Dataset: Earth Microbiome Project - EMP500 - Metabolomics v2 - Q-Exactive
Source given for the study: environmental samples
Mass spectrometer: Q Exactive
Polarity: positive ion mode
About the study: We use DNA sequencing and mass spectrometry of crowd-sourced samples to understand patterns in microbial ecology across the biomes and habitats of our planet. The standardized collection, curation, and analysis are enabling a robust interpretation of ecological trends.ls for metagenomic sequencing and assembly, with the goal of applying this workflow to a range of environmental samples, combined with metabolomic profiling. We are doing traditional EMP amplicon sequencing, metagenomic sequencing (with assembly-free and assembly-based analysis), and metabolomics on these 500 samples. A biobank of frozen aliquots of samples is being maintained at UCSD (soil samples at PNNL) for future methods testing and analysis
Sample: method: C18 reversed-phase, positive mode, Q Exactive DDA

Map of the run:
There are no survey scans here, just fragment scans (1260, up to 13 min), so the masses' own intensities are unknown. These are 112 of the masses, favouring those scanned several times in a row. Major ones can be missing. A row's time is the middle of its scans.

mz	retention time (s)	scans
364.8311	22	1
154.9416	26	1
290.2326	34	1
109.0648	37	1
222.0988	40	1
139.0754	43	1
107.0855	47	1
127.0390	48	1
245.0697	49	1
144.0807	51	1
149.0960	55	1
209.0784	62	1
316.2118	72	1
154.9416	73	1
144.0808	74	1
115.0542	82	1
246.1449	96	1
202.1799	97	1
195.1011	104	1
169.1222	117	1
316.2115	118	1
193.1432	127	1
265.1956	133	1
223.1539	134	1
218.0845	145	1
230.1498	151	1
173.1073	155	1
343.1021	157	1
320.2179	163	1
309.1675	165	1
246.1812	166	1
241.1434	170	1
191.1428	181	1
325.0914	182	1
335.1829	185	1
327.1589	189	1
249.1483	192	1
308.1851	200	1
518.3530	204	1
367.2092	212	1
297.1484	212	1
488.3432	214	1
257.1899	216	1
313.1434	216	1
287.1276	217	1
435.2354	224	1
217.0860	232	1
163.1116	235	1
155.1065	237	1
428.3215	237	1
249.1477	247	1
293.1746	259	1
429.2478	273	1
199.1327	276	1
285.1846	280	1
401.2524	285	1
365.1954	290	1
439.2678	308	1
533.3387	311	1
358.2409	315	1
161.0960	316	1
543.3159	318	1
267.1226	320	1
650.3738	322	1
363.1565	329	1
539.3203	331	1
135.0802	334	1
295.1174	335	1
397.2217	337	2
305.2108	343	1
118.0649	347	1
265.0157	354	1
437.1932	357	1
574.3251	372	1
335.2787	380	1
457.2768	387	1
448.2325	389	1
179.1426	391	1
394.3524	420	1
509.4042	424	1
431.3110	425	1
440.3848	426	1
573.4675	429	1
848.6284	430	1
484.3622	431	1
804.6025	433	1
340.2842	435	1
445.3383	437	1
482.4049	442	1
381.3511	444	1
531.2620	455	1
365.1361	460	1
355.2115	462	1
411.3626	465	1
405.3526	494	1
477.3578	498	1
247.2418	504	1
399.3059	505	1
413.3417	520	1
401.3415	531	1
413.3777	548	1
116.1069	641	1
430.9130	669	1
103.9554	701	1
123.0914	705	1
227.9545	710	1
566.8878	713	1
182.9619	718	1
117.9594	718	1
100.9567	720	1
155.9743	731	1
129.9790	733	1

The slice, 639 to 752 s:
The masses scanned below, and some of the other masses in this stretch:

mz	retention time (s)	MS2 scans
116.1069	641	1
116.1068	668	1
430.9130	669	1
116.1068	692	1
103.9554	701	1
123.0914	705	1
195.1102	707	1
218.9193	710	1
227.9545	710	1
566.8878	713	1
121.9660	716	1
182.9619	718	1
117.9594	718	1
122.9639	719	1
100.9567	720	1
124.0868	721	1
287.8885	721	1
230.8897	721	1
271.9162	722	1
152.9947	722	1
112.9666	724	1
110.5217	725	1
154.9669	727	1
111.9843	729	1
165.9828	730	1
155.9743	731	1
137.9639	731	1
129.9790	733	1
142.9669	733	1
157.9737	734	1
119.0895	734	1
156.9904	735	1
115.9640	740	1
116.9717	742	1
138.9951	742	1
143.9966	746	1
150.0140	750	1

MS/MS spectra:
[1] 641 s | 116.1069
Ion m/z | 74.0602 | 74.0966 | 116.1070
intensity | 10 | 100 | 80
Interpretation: The ion is C6H14NO+. Estimated probability 1.00. Likely class: Carboxylic acids and derivatives.
Fragment ions: 116.1070 C6H14NO+ precursor; 74.0966 C4H12N+ (loss of C2H2O); 74.0602 C3H8NO+ (loss of C3H6)

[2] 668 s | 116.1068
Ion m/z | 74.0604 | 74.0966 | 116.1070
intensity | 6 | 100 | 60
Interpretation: The ion is C6H14NO+. Estimated probability 1.00. Likely class: Carboxylic acids and derivatives.
Fragment ions: 116.1070 C6H14NO+ precursor; 74.0966 C4H12N+ (loss of C2H2O); 74.0604 C3H8NO+ (loss of C3H6)

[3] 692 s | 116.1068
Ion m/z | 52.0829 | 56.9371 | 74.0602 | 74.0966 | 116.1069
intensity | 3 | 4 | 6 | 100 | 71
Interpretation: The ion is C6H14NO+. Estimated probability 1.00. Likely class: Carboxylic acids and derivatives.
Fragment ions: 116.1069 C6H14NO+ precursor; 74.0966 C4H12N+ (loss of C2H2O); 74.0602 C3H8NO+ (loss of C3H6)

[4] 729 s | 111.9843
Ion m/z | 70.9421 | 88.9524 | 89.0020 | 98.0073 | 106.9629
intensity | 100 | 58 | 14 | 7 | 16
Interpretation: Likely inorganic or metal-containing ion. Estimated probability 0.80.

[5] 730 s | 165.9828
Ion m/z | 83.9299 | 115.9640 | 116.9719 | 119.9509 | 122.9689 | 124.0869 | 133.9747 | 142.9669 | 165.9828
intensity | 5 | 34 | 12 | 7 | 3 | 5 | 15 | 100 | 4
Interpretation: Likely inorganic or metal-containing ion. Estimated probability 0.80.

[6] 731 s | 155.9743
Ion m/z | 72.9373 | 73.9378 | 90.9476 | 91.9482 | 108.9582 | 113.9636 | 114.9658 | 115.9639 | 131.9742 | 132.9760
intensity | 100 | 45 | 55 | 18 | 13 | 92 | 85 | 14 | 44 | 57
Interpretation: Likely inorganic or metal-containing ion. Estimated probability 0.80.

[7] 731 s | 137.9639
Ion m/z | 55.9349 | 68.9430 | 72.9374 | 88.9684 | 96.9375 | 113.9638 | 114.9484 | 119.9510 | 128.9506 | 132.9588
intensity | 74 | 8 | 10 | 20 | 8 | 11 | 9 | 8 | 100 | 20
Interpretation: Likely inorganic or metal-containing ion. Estimated probability 0.80.

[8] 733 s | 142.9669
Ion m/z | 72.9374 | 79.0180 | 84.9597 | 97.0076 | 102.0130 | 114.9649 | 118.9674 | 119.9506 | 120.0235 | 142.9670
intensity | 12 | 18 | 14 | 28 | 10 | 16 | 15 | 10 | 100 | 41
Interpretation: Likely inorganic or metal-containing ion. This scan alone may not settle the call. Estimated probability 0.78.

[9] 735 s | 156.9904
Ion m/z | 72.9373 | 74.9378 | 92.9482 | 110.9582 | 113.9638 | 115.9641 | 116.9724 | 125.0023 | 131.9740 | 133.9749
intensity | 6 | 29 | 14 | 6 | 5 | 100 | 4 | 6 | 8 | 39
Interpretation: Likely inorganic or metal-containing ion. Estimated probability 0.80.

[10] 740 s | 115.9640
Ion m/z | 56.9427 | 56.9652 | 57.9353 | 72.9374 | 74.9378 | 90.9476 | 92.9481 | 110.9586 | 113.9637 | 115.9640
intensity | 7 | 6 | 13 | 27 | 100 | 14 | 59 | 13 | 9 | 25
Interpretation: Likely inorganic or metal-containing ion. Estimated probability 0.80.

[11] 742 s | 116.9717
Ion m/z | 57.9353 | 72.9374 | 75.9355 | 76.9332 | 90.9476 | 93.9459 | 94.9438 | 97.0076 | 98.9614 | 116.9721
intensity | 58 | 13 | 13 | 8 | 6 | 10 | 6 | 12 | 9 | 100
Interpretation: Likely inorganic or metal-containing ion. Estimated probability 0.80.

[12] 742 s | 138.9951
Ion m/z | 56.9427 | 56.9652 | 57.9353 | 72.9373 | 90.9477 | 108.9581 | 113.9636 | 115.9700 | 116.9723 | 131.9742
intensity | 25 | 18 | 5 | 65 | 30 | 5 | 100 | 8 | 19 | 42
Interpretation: Likely inorganic or metal-containing ion. Estimated probability 0.80.

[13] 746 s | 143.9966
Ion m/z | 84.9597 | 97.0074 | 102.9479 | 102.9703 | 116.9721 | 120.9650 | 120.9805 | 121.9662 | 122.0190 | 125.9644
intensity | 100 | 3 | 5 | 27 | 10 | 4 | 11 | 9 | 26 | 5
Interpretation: Likely inorganic or metal-containing ion. Estimated probability 0.80.

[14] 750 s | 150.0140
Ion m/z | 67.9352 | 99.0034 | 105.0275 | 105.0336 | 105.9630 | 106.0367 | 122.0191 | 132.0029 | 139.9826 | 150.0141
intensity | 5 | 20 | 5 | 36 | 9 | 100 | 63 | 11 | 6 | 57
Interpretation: Losses from the precursor: H2O to 132.0029, CO to 122.0191.

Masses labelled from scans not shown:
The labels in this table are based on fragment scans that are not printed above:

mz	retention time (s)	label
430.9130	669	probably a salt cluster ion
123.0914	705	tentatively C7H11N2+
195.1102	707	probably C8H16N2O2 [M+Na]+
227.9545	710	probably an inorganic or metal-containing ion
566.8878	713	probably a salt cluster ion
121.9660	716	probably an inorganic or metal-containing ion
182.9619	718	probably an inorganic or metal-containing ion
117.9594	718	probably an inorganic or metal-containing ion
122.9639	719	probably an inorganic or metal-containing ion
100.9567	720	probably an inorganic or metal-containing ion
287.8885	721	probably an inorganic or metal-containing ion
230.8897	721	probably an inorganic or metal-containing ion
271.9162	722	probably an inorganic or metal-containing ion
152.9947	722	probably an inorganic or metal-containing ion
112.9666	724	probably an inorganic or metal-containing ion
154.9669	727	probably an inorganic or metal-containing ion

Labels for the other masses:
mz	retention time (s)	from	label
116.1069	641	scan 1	C6H14NO+
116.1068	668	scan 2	C6H14NO+
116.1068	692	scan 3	C6H14NO+
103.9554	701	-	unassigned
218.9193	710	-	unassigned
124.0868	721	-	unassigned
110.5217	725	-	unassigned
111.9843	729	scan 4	probably an inorganic or metal-containing ion
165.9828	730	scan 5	probably an inorganic or metal-containing ion
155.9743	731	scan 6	probably an inorganic or metal-containing ion
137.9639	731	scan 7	probably an inorganic or metal-containing ion
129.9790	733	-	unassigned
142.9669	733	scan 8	probably an inorganic or metal-containing ion
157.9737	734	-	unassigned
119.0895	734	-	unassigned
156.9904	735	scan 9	probably an inorganic or metal-containing ion
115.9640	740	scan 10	probably an inorganic or metal-containing ion
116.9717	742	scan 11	probably an inorganic or metal-containing ion
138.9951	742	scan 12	probably an inorganic or metal-containing ion
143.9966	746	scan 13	probably an inorganic or metal-containing ion
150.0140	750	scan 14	unassigned